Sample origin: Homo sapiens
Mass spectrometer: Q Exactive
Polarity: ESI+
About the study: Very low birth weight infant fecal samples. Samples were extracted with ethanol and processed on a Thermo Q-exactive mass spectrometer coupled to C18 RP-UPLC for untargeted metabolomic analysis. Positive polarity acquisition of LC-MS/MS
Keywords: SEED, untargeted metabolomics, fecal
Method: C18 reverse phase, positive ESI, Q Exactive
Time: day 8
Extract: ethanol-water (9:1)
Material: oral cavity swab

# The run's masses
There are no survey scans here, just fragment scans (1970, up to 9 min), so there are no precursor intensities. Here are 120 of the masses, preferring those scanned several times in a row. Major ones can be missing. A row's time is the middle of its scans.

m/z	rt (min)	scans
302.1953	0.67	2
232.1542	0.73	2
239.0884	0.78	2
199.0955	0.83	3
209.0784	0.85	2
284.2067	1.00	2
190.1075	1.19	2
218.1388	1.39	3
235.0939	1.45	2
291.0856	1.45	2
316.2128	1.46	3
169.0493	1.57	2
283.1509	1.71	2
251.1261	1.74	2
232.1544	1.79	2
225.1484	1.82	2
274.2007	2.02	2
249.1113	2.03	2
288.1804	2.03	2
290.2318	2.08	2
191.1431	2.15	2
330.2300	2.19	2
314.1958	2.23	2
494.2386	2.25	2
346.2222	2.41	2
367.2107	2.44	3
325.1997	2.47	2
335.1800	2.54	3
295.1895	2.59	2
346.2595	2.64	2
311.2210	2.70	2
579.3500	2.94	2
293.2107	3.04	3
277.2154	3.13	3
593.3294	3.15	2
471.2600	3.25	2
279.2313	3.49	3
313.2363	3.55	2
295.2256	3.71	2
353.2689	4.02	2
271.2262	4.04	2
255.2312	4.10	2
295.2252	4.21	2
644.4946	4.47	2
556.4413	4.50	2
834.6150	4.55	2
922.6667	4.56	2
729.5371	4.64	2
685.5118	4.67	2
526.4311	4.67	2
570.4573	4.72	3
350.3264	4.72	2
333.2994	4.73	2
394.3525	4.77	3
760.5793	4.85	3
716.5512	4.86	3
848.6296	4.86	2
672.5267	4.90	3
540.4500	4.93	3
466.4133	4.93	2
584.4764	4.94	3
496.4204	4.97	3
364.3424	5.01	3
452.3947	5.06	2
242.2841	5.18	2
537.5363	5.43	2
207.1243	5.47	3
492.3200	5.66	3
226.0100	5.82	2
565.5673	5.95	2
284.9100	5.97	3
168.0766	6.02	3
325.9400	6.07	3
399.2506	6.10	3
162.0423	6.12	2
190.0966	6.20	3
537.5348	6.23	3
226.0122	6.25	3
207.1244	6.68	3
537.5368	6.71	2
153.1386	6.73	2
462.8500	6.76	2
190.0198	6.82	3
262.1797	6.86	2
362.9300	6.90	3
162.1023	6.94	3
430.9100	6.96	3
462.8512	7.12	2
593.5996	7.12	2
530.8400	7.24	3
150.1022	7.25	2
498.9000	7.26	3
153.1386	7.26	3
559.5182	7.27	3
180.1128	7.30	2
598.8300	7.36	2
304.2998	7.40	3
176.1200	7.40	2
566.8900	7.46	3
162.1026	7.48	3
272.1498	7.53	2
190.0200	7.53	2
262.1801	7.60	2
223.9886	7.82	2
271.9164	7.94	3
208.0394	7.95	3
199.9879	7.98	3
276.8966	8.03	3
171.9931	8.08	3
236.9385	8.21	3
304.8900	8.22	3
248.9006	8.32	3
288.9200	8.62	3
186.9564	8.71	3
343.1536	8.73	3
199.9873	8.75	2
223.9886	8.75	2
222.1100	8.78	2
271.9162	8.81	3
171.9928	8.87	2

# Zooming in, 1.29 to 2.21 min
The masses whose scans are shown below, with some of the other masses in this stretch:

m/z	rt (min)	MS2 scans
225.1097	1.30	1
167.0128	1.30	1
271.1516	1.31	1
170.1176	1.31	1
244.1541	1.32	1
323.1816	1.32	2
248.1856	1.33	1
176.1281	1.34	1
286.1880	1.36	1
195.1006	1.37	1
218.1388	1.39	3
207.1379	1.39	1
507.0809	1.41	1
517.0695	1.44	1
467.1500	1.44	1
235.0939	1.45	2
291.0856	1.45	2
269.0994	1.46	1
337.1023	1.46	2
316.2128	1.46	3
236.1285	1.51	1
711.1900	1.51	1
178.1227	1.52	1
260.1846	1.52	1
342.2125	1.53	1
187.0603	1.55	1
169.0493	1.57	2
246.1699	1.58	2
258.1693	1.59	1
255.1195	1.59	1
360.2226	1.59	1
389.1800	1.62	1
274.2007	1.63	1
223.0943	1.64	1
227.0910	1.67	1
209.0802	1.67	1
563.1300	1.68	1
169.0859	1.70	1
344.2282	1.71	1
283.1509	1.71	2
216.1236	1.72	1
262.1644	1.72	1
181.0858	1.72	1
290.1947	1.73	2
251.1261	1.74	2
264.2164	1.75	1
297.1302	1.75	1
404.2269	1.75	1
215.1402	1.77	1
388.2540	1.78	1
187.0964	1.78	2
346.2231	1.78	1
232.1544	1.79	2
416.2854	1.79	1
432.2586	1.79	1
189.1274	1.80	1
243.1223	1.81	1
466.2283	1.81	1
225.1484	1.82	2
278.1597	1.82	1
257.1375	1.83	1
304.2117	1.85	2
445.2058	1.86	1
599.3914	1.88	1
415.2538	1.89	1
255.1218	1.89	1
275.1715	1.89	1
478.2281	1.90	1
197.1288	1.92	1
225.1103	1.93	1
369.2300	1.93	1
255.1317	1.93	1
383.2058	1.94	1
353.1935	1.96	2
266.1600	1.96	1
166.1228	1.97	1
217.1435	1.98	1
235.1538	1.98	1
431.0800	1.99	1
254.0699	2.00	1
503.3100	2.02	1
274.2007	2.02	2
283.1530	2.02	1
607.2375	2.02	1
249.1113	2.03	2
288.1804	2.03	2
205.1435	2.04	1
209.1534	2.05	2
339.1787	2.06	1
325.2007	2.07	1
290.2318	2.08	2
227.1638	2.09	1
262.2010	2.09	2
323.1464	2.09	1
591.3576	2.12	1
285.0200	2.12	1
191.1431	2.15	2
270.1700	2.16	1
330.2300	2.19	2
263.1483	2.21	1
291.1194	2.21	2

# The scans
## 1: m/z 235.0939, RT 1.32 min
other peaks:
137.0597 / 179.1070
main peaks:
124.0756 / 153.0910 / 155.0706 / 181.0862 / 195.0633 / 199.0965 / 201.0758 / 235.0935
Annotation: Ion C11H16NaO4+, likely [M+Na]+ of C11H16O4; structure open. A better scan would help confirm this.
Peak formulas, by exact mass:
  235.0935 precursor
  199.0965 C10H15O4+ (loss of CHNa)
  195.0633 C8H12NaO4+ (loss of C3H4)
  181.0862 C10H13O3+ (loss of CH3NaO)
  155.0706 C8H11O3+ (loss of C3H5NaO)
  153.0910 C9H13O2+ (loss of C2H3NaO2)
  137.0597 C8H9O2+ (loss of C3H7NaO2)

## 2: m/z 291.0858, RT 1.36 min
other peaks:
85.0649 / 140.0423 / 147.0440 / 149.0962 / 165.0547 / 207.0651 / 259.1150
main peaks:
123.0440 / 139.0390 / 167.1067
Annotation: [M+H]+ of C15H14O6. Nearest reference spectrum epicatechin, Oc1cc(O)c2c(c1)OC(c1ccc(O)c(O)c1)C(O)C2; the fit is partial, so an isomer is as likely. Could also be 3`,4,4`,5,7-Pentahydroxyflavan (Oc1cc(O)c2c(c1)OC(c1ccc(O)c(O)c1)CC2O). (Phenylpropanoids and polyketides > Flavonoids).
Peak formulas, by exact mass:
  207.0651 C11H11O4+ (loss of C4H4O2)
  165.0547 C9H9O3+ (loss of C6H6O3)
  147.0440 C9H7O2+ (loss of C6H8O4)
  139.0390 C7H7O3+ (loss of C8H8O3)
  123.0440 C7H7O2+ (loss of C8H8O4)

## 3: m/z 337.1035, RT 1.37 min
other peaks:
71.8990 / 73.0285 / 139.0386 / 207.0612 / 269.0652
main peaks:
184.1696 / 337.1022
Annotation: Best ion formula, uncertain: C18H18NaO5+. A better scan would help confirm this.

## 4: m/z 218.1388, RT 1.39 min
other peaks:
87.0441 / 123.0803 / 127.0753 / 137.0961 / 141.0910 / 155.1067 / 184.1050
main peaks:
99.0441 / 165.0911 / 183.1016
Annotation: Ion C10H20NO4+, likely [M+NH4]+ of C10H16O4; structure open.
Peak formulas, by exact mass:
  183.1016 C10H15O3+ (loss of H2O + NH3)
  165.0911 C10H13O2+ (loss of 2 H2O + NH3)
  155.1067 C9H15O2+ (loss of CH5NO2)
  141.0910 C8H13O2+ (loss of C2H7NO2)
  137.0961 C9H13O+
  127.0753 C7H11O2+ (loss of C3H9NO2)
  123.0803 C8H11O+
  99.0441 C5H7O2+ (loss of C5H13NO2)
  87.0441 C4H7O2+ (loss of C6H13NO2)
Ranked candidates for C10H16O4 [M+NH4]+:
  18% 6,9-dioxo-decanoic acid, CC(=O)CCC(=O)CCCCC(=O)O
  82% not listed

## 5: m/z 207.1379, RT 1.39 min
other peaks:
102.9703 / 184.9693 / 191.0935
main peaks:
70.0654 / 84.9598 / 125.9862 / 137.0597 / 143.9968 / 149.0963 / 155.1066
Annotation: Small ions: 70.0654 C4H8N+. Possible markers: 70.0654 (proline immonium).

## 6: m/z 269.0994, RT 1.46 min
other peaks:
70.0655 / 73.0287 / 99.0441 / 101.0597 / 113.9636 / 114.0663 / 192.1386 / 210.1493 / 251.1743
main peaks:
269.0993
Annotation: Small ions: 73.0287 C3H5O2+, 70.0655 C4H8N+. Possible markers: 70.0655 (proline immonium).

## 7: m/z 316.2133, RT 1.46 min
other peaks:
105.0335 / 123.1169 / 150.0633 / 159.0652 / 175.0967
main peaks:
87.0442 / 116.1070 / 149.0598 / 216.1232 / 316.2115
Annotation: Ion C16H30NO5+, likely [M+H]+ of C16H29NO5; structure open. A better scan would help confirm this.
Peak formulas, by exact mass:
  316.2115 precursor
  216.1232 C10H18NO4+ (loss of C6H12O)
  175.0967 C8H15O4+ (loss of C8H15NO)
  159.0652 C7H11O4+ (loss of C9H19NO)
  149.0598 C9H9O2+
  123.1169 C9H15+ (loss of C7H15NO5)
  116.1070 C6H14NO+
  105.0335 C7H5O+
  87.0442 C4H7O2+
Ranked candidates for C16H29NO5 [M+H]+:
  35% COC(=O)CCC(=O)OCCN1C(C)(C)CC(O)CC1(C)C
  4% C=C(CC(=O)OC)OOCCN1C(C)(C)CC(O)CC1(C)C
  61% not listed

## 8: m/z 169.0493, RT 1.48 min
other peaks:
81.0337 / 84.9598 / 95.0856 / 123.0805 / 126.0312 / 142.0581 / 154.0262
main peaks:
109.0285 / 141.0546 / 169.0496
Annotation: Ion C8H9O4+, likely [M+H]+ of C8H8O4; structure open.
Peak formulas, by exact mass:
  169.0496 precursor
  141.0546 C7H9O3+ (loss of CO)
  126.0312 C6H6O3+•
  109.0285 C6H5O2+ (loss of C2H4O2)
  81.0337 C5H5O+ (loss of C3H4O3)

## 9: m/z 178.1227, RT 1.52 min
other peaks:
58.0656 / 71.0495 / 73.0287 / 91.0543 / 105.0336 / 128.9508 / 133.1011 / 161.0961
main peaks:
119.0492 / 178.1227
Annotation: Tentatively trimethyl(phenacyl)azanium, C[N+](C)(C)CC(=O)c1ccccc1 or a related isomer (C11H16NO, [M]+).
Peak formulas, by exact mass:
  178.1227 precursor
  161.0961 C11H13O+ (loss of NH3)
  133.1011 C10H13+ (loss of CH3NO)
  119.0492 C8H7O+ (loss of C3H9N)
  105.0336 C7H5O+ (loss of C4H11N)
  91.0543 C7H7+ (loss of C4H9NO)
  71.0495 C4H7O+ (loss of C7H9N)
  58.0656 C3H8N+ (loss of C8H8O)
Ranked candidates for C11H16NO [M]+:
  50% trimethyl(phenacyl)azanium, C[N+](C)(C)CC(=O)c1ccccc1
  50% not listed

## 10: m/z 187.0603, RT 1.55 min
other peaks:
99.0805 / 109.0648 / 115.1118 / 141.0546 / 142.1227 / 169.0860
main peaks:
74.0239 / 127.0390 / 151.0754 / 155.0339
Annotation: Ion C8H11O5+, likely [M+H]+ of C8H10O5; structure open.
Peak formulas, by exact mass:
  155.0339 C7H7O4+ (loss of CH4O)
  141.0546 C7H9O3+ (loss of CH2O2)
  127.0390 C6H7O3+ (loss of C2H4O2)
  109.0648 C7H9O+ (loss of CH2O4)
  99.0805 C6H11O+ (loss of C2O4)

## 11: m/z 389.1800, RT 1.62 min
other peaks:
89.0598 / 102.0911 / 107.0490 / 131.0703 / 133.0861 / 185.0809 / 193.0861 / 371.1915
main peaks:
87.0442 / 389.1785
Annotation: Small ions: 89.0598 C4H9O2+, 87.0442 C4H7O2+. Possible markers: 89.0598 (polyethylene glycol unit).

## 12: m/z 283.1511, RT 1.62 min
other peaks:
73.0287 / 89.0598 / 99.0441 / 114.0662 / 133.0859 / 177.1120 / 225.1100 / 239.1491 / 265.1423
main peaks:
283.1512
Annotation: Small ions: 89.0598 C4H9O2+, 73.0287 C3H5O2+. Possible markers: 89.0598 (polyethylene glycol unit).

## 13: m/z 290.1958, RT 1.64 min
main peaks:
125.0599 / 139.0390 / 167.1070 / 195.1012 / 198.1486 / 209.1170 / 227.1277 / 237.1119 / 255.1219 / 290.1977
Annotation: Best ion formula, uncertain: C14H28NO5+. A better scan would help confirm this.
Peak formulas, by exact mass:
  290.1977 precursor
  227.1277 C12H19O4+
  209.1170 C12H17O3+
  198.1486 C11H20NO2+ (loss of C3H8O3)
  195.1012 C11H15O3+
  139.0390 C7H7O3+
  125.0599 C7H9O2+

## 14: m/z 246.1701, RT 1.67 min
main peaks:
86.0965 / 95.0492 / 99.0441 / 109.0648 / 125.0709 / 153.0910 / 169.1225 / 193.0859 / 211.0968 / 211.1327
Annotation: Ion formula C12H24NO4+; adduct and structure open.
Peak formulas, by exact mass:
  211.1327 C12H19O3+ (loss of H2O + NH3)
  169.1225 C10H17O2+ (loss of C2H7NO2)
  153.0910 C9H13O2+
  109.0648 C7H9O+
  99.0441 C5H7O2+ (loss of C7H17NO2)
  95.0492 C6H7O+

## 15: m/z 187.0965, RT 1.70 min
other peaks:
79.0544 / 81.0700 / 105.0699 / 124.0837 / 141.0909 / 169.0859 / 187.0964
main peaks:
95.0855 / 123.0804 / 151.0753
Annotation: Ion formula C9H15O4+; adduct and structure open.
Peak formulas, by exact mass:
  187.0964 precursor
  169.0859 C9H13O3+ (loss of H2O)
  151.0753 C9H11O2+ (loss of 2 H2O)
  141.0909 C8H13O2+ (loss of CH2O2)
  123.0804 C8H11O+ (loss of CH2O2 + H2O)
  105.0699 C8H9+
  95.0855 C7H11+ (loss of C2H4O4)
  81.0700 C6H9+ (loss of C3H6O4)
  79.0544 C6H7+ (loss of C3H8O4)

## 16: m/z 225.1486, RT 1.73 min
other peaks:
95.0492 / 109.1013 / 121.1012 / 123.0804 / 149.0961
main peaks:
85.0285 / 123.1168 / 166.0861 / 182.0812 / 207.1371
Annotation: Ion formula C13H21O3+; adduct and structure open.
Peak formulas, by exact mass:
  207.1371 C13H19O2+ (loss of H2O)
  149.0961 C10H13O+ (loss of C3H8O2)
  123.1168 C9H15+ (loss of C4H6O3)
  123.0804 C8H11O+ (loss of C5H10O2)
  121.1012 C9H13+ (loss of C4H8O3)
  109.1013 C8H13+ (loss of C5H8O3)
  95.0492 C6H7O+ (loss of C7H14O2)
  85.0285 C4H5O2+ (loss of C9H16O)

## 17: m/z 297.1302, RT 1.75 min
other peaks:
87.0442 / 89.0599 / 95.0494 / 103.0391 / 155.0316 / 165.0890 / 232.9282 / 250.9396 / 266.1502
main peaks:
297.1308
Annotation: Mass differences fit C5H8O4 to 165.0890. Small ions: 103.0391 C4H7O3+, 89.0599 C4H9O2+, 87.0442 C4H7O2+. Possible markers: 89.0599 (polyethylene glycol unit).

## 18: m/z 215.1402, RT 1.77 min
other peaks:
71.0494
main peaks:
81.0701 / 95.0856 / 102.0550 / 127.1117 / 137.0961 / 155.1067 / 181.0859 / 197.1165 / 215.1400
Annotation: Ion C10H19N2O3+, likely [M+H]+ of C10H18N2O3; structure open.
Peak formulas, by exact mass:
  215.1400 precursor
  155.1067 C9H15O2+ (loss of CH4N2O)
  137.0961 C9H13O+ (loss of CH6N2O2)
  127.1117 C8H15O+ (loss of C2H4N2O2)
  102.0550 C4H8NO2+ (loss of C6H11NO)
  95.0856 C7H11+ (loss of C3H8N2O3)
  81.0701 C6H9+ (loss of C4H10N2O3)
  71.0494 C4H7O+ (loss of C6H12N2O2)

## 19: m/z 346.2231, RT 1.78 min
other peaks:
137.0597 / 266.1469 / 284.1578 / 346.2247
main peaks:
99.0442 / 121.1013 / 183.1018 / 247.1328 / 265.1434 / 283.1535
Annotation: Best ion formula, uncertain: C17H32NO6+.
Peak formulas, by exact mass:
  346.2247 precursor
  283.1535 C15H23O5+
  265.1434 C15H21O4+
  247.1328 C15H19O3+
  183.1018 C10H15O3+ (loss of C7H17NO3)
  137.0597 C8H9O2+
  121.1013 C9H13+
  99.0442 C5H7O2+

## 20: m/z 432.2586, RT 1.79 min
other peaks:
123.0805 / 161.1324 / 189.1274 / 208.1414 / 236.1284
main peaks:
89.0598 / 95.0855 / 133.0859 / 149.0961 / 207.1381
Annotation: Ion C21H38NO8+, likely [M+NH4]+ of C21H34O8; structure open.
Peak formulas, by exact mass:
  236.1284 C13H18NO3+
  207.1381 C13H19O2+
  189.1274 C13H17O+
  161.1324 C12H17+
  149.0961 C10H13O+
  133.0859 C6H13O3+
  123.0805 C8H11O+
  95.0855 C7H11+
  89.0598 C4H9O2+

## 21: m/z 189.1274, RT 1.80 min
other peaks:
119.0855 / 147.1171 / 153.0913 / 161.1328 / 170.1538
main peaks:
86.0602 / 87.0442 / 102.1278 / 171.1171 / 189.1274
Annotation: Ion formula C13H17O+; adduct and structure open.

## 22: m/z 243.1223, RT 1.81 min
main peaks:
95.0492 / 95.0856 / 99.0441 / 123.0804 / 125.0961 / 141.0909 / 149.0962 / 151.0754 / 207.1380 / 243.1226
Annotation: Ion C12H19O5+, likely [M+H]+ of C12H18O5; structure open.
Peak formulas, by exact mass:
  243.1226 precursor
  151.0754 C9H11O2+ (loss of C3H8O3)
  149.0962 C10H13O+ (loss of C2H6O4)
  141.0909 C8H13O2+ (loss of C4H6O3)
  125.0961 C8H13O+ (loss of C4H6O4)
  123.0804 C8H11O+ (loss of C4H8O4)
  99.0441 C5H7O2+ (loss of C7H12O3)
  95.0856 C7H11+ (loss of C5H8O5)
  95.0492 C6H7O+ (loss of C6H12O4)

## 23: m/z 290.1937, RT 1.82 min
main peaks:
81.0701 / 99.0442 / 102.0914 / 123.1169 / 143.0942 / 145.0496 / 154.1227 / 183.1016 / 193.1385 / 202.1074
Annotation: Best ion formula, uncertain: C14H28NO5+. A better scan would help confirm this.
Peak formulas, by exact mass:
  202.1074 C9H16NO4+ (loss of C5H12O)
  154.1227 C9H16NO+ (loss of C5H12O4)
  145.0496 C6H9O4+ (loss of C8H19NO)
  123.1169 C9H15+ (loss of C5H13NO5)
  102.0914 C5H12NO+ (loss of C9H16O4)
  99.0442 C5H7O2+ (loss of C9H21NO3)
  81.0701 C6H9+

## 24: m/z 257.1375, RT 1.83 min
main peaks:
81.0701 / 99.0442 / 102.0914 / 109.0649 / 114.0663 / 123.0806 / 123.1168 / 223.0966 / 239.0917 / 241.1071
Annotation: Ion formula C13H21O5+; adduct and structure open. A better scan would help confirm this.
Peak formulas, by exact mass:
  241.1071 C12H17O5+ (loss of CH4)
  223.0966 C12H15O4+
  123.1168 C9H15+ (loss of C4H6O5)
  123.0806 C8H11O+ (loss of C5H10O4)
  109.0649 C7H9O+ (loss of C6H12O4)
  99.0442 C5H7O2+ (loss of C8H14O3)
  81.0701 C6H9+ (loss of C7H12O5)

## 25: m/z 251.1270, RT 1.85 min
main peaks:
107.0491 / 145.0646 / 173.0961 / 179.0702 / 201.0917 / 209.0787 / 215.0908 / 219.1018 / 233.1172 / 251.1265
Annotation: Ion C14H19O4+, likely [M+H]+ of C14H18O4; structure open.
Peak formulas, by exact mass:
  251.1265 precursor
  233.1172 C14H17O3+ (loss of H2O)
  219.1018 C13H15O3+ (loss of CH4O)
  201.0917 C13H13O2+
  179.0702 C10H11O3+ (loss of C4H8O)
  173.0961 C12H13O+ (loss of C2H6O3)
  145.0646 C10H9O+ (loss of C4H10O3)
  107.0491 C7H7O+ (loss of C7H12O3)

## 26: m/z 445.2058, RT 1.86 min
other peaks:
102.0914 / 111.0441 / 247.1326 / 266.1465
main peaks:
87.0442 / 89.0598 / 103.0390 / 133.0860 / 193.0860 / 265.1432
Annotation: Tentatively dihydrophaseic acid 4-O-glucoside, CC(C=CC1(O)C2(C)COC1(C)CC(OC1OC(CO)C(O)C(O)C1O)C2)=CC(=O)O or a related isomer (C21H32O10, [M+H]+).
Peak formulas, by exact mass:
  265.1432 C15H21O4+ (loss of C6H12O6)
  247.1326 C15H19O3+ (loss of C6H14O7)
  193.0860 C11H13O3+
  133.0860 C6H13O3+
  111.0441 C6H7O2+
  103.0390 C4H7O3+
  89.0598 C4H9O2+
  87.0442 C4H7O2+
Ranked candidates for C21H32O10 [M+H]+:
  27% dihydrophaseic acid 4-O-glucoside, CC(C=CC1(O)C2(C)COC1(C)CC(OC1OC(CO)C(O)C(O)C1O)C2)=CC(=O)O
  73% not listed

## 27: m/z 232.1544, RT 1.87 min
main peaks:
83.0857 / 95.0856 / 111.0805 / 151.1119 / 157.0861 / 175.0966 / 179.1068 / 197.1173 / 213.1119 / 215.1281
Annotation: Ion formula C11H22NO4+; adduct and structure open.
Peak formulas, by exact mass:
  215.1281 C11H19O4+ (loss of NH3)
  197.1173 C11H17O3+ (loss of H2O + NH3)
  179.1068 C11H15O2+ (loss of 2 H2O + NH3)
  175.0966 C8H15O4+ (loss of C3H7N)
  157.0861 C8H13O3+ (loss of C3H9NO)
  151.1119 C10H15O+
  111.0805 C7H11O+ (loss of C4H11NO3)
  95.0856 C7H11+ (loss of C4H11NO4)
  83.0857 C6H11+ (loss of C5H11NO4)

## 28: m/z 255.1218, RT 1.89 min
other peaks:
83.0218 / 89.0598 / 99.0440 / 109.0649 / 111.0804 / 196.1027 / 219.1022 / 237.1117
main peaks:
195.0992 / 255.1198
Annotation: Best ion formula, uncertain: C11H20NaO5+.
Peak formulas, by exact mass:
  255.1198 precursor
  195.0992 C9H16NaO3+ (loss of C2H4O2)

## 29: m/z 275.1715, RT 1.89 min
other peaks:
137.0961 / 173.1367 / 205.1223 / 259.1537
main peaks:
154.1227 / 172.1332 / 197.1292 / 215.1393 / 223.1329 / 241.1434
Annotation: Formula candidates: C11H23N4O4+ 0.23.

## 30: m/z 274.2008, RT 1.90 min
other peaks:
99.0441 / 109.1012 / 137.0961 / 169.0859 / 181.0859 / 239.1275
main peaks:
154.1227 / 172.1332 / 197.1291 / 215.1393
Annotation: Ion C14H28NO4+, likely [M+H]+ of C14H27NO4; structure open.
Peak formulas, by exact mass:
  172.1332 C9H18NO2+ (loss of C5H10O2)
  154.1227 C9H16NO+ (loss of C5H12O3)
  137.0961 C9H13O+
  109.1012 C8H13+ (loss of C6H15NO4)
  99.0441 C5H7O2+ (loss of C9H21NO2)

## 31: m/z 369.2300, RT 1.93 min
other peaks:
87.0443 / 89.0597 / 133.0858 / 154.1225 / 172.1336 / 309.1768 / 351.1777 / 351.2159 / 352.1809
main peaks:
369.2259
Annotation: Small ions: 89.0597 C4H9O2+, 87.0443 C4H7O2+. Possible markers: 89.0597 (polyethylene glycol unit).

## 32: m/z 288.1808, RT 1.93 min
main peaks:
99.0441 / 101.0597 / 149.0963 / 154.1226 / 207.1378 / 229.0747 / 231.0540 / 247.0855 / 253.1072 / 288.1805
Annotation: Best ion formula, uncertain: C14H26NO5+.
Peak formulas, by exact mass:
  288.1805 precursor
  207.1378 C13H19O2+
  154.1226 C9H16NO+ (loss of C5H10O4)
  149.0963 C10H13O+
  101.0597 C5H9O2+ (loss of C9H17NO3)
  99.0441 C5H7O2+ (loss of C9H19NO3)

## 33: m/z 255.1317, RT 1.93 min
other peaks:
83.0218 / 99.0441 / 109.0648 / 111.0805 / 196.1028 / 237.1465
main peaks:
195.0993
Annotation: Best ion formula, uncertain: C12H19N2O4+. The call may need more than this one scan. Some main peaks are unassigned, so the spectrum may be mixed.

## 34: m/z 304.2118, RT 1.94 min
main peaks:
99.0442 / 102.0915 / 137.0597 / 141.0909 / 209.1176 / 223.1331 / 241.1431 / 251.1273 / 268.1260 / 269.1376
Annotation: Formula candidates: C15H30NO5+ 0.27.

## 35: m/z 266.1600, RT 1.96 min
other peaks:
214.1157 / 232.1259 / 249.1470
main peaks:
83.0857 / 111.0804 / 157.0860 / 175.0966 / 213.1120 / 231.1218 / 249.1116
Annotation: A weak lead: MG 8:1;O2, C11H20O6, [M+NH4]+.
Peak formulas, by exact mass:
  231.1218 C11H19O5+ (loss of H2O + NH3)
  213.1120 C11H17O4+ (loss of 2 H2O + NH3)
  175.0966 C8H15O4+ (loss of C3H9NO2)
  157.0860 C8H13O3+
  111.0804 C7H11O+
  83.0857 C6H11+ (loss of C5H13NO6)

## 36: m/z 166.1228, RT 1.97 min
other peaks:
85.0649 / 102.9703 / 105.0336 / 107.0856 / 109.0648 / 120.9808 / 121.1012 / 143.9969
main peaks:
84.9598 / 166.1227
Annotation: Ion formula C10H16NO+; adduct and structure open. Some main peaks are unassigned, so the spectrum may be mixed.

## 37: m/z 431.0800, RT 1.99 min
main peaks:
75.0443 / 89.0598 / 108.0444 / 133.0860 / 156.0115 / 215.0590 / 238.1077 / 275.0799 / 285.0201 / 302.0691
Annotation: Small ions: 89.0598 C4H9O2+, 75.0443 C3H7O2+. Possible markers: 89.0598 (polyethylene glycol unit).

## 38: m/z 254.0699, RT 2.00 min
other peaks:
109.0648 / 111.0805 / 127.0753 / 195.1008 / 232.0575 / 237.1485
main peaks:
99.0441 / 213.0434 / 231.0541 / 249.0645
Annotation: Reads as metal adduct ion.

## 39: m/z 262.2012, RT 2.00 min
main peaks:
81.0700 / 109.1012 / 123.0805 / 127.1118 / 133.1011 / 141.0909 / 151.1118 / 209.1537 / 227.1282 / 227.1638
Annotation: Ion C13H28NO4+, likely [M+NH4]+ of C13H24O4; structure open.
Peak formulas, by exact mass:
  227.1638 C13H23O3+ (loss of H2O + NH3)
  209.1537 C13H21O2+ (loss of 2 H2O + NH3)
  151.1118 C10H15O+
  141.0909 C8H13O2+
  133.1011 C10H13+
  127.1118 C8H15O+ (loss of C5H13NO3)
  123.0805 C8H11O+
  109.1012 C8H13+
  81.0700 C6H9+

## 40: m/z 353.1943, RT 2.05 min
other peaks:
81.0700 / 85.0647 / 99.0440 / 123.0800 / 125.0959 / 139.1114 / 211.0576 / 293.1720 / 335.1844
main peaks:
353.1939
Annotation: Ion C17H30NaO6+, likely [M+Na]+ of C17H30O6; structure open. A better scan would help confirm this.
Peak formulas, by exact mass:
  353.1939 precursor
  335.1844 C17H28NaO5+ (loss of H2O)
  293.1720 C15H26NaO4+ (loss of C2H4O2)
  211.0576 C8H12NaO5+ (loss of C9H18O)
  139.1114 C9H15O+
  125.0959 C8H13O+
  123.0800 C8H11O+
  99.0440 C5H7O2+
  85.0647 C5H9O+
  81.0700 C6H9+

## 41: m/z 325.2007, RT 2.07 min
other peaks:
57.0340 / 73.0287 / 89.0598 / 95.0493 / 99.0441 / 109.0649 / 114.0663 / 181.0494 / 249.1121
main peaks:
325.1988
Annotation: Ion C18H29O5+, likely [M+H]+ of C18H28O5; structure open. A better scan would help confirm this.
Peak formulas, by exact mass:
  325.1988 precursor
  181.0494 C9H9O4+ (loss of C9H20O)
  109.0649 C7H9O+
  99.0441 C5H7O2+
  95.0493 C6H7O+
  73.0287 C3H5O2+
  57.0340 C3H5O+

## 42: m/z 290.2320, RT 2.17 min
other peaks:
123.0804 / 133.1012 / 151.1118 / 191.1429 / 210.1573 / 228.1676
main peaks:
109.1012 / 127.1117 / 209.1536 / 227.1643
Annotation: Ion C15H32NO4+, likely [M+NH4]+ of C15H28O4; structure open.
Peak formulas, by exact mass:
  227.1643 C13H23O3+
  209.1536 C13H21O2+
  191.1429 C13H19O+
  151.1118 C10H15O+
  133.1012 C10H13+
  127.1117 C8H15O+ (loss of C7H17NO3)
  123.0804 C8H11O+
  109.1012 C8H13+

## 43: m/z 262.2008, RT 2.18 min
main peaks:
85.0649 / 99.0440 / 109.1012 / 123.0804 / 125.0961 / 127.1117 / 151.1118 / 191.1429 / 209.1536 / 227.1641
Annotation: Ion C13H28NO4+, likely [M+NH4]+ of C13H24O4; structure open.
Peak formulas, by exact mass:
  227.1641 C13H23O3+ (loss of H2O + NH3)
  209.1536 C13H21O2+ (loss of 2 H2O + NH3)
  191.1429 C13H19O+
  151.1118 C10H15O+
  127.1117 C8H15O+ (loss of C5H13NO3)
  125.0961 C8H13O+
  123.0804 C8H11O+
  109.1012 C8H13+
  99.0440 C5H7O2+
  85.0649 C5H9O+ (loss of C8H19NO3)
Ranked candidates for C13H24O4 [M+NH4]+:
  11% CC(=O)CCC(O)C1(C)CCC(C(C)(C)O)O1
  89% not listed

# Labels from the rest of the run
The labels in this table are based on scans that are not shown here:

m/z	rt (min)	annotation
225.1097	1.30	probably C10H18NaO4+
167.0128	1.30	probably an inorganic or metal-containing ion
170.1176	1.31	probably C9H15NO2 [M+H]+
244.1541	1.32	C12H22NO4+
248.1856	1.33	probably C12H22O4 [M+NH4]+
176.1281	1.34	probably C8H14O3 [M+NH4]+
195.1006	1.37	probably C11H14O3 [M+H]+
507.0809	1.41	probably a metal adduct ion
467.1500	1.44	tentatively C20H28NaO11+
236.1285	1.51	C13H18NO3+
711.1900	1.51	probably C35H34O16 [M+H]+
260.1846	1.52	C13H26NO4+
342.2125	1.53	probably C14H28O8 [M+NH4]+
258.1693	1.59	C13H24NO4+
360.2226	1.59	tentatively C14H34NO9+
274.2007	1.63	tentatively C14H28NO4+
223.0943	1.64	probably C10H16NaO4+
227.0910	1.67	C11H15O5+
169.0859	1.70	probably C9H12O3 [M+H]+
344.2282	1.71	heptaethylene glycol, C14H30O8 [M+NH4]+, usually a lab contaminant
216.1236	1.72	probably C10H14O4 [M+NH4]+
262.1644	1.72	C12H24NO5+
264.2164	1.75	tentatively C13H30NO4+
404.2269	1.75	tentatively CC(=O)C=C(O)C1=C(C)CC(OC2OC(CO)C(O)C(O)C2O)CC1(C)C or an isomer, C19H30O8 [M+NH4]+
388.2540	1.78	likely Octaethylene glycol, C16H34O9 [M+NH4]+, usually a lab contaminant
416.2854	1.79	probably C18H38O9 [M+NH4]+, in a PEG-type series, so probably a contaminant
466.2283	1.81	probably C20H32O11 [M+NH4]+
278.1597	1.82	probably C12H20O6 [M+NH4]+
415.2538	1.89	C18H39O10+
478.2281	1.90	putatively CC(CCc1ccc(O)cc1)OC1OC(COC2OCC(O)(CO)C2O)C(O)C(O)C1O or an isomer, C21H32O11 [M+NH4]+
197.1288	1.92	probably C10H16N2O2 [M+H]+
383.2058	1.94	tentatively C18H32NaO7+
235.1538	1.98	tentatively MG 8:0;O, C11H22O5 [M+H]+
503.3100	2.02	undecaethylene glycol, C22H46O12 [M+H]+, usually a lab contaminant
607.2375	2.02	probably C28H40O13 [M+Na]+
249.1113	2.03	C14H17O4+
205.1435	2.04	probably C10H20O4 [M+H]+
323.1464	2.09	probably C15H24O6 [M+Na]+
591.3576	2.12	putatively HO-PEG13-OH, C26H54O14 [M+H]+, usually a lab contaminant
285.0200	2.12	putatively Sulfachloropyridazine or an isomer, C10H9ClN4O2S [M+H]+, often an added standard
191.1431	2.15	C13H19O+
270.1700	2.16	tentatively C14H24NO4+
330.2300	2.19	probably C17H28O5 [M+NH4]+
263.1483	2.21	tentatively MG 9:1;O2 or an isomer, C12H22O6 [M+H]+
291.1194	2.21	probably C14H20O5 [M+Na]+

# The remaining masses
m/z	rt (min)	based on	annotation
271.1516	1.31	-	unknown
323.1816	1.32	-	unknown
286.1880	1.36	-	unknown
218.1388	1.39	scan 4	probably C10H16O4 [M+NH4]+
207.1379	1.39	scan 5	unknown
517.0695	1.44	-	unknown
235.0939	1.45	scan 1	probably C11H16O4 [M+Na]+
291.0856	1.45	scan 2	tentatively epicatechin or an isomer, C15H14O6 [M+H]+
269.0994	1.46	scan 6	unknown
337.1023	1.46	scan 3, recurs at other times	tentatively C18H18NaO5+ (perhaps background, or a peak's tail)
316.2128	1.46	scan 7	probably C16H29NO5 [M+H]+
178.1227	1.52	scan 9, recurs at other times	tentatively trimethyl(phenacyl)azanium or an isomer, C11H16NO [M]+ (perhaps background, or a peak's tail)
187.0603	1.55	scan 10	probably C8H10O5 [M+H]+
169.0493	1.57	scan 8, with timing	probably [M+H-H2O]+ of the molecule that gives 187.0603 (C8H10O5)
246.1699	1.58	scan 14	C12H24NO4+
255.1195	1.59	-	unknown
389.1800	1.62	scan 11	unknown
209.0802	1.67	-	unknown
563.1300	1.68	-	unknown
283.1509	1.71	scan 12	unknown
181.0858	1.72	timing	probably [M+H-H2O]+ of the molecule that gives 216.1236 (C10H14O4)
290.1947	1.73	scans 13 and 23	tentatively C14H28NO5+
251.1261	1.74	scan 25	probably C14H18O4 [M+H]+
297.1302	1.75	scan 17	unknown
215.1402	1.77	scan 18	probably C10H18N2O3 [M+H]+
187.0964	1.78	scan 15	C9H15O4+
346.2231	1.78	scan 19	tentatively C17H32NO6+
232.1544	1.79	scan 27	C11H22NO4+
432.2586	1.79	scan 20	probably C21H34O8 [M+NH4]+
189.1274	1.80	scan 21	probably C13H17O+
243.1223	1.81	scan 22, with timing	probably [M+H-H2O]+ of the molecule that gives 278.1597 (C12H20O6)
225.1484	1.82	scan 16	C13H21O3+
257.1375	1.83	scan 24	probably C13H21O5+
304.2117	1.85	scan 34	unknown
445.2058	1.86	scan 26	tentatively dihydrophaseic acid 4-O-glucoside or an isomer, C21H32O10 [M+H]+
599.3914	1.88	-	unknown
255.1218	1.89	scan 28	tentatively C11H20NaO5+
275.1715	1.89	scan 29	unknown
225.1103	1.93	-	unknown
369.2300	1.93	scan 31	unknown
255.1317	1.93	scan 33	tentatively C12H19N2O4+ (the spectrum may be mixed)
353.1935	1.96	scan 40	probably C17H30O6 [M+Na]+
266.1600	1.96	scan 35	tentatively MG 8:1;O2, C11H20O6 [M+NH4]+
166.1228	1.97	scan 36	probably C10H16NO+ (the spectrum may be mixed)
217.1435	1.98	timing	probably [M+H-H2O]+ of the molecule that gives 235.1538 (tentatively MG 8:0;O)
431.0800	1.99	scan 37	unknown
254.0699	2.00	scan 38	probably a metal adduct ion
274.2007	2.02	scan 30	probably C14H27NO4 [M+H]+
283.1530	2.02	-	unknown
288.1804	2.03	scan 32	tentatively C14H26NO5+
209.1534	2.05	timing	probably [M+H-2H2O]+ of the molecule that gives 262.2010 (C13H24O4)
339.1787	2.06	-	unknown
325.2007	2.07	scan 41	probably C18H28O5 [M+H]+
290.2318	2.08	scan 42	probably C15H28O4 [M+NH4]+
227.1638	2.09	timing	probably [M+H-H2O]+ of the molecule that gives 262.2010 (C13H24O4)
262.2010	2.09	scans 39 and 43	probably C13H24O4 [M+NH4]+

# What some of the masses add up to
- At 1.55 min, 2 masses probably come from one molecule, C8H10O5: 187.0603 [M+H]+ and 169.0493 [M+H-H2O]+.
- At 1.72 min, 2 masses probably come from one molecule, C10H14O4: 216.1236 [M+NH4]+ and 181.0858 [M+H-H2O]+.
- At 1.82 min, 2 masses probably come from one molecule, C12H20O6: 278.1597 [M+NH4]+ and 243.1223 [M+H-H2O]+.
- At 1.98 min, 2 masses probably come from one molecule, tentatively MG 8:0;O (C11H22O5): 235.1538 [M+H]+ and 217.1435 [M+H-H2O]+.
- At 2.09 min, 3 masses probably come from one molecule, C13H24O4: 262.2010 [M+NH4]+, 227.1638 [M+H-H2O]+ and 209.1534 [M+H-2H2O]+.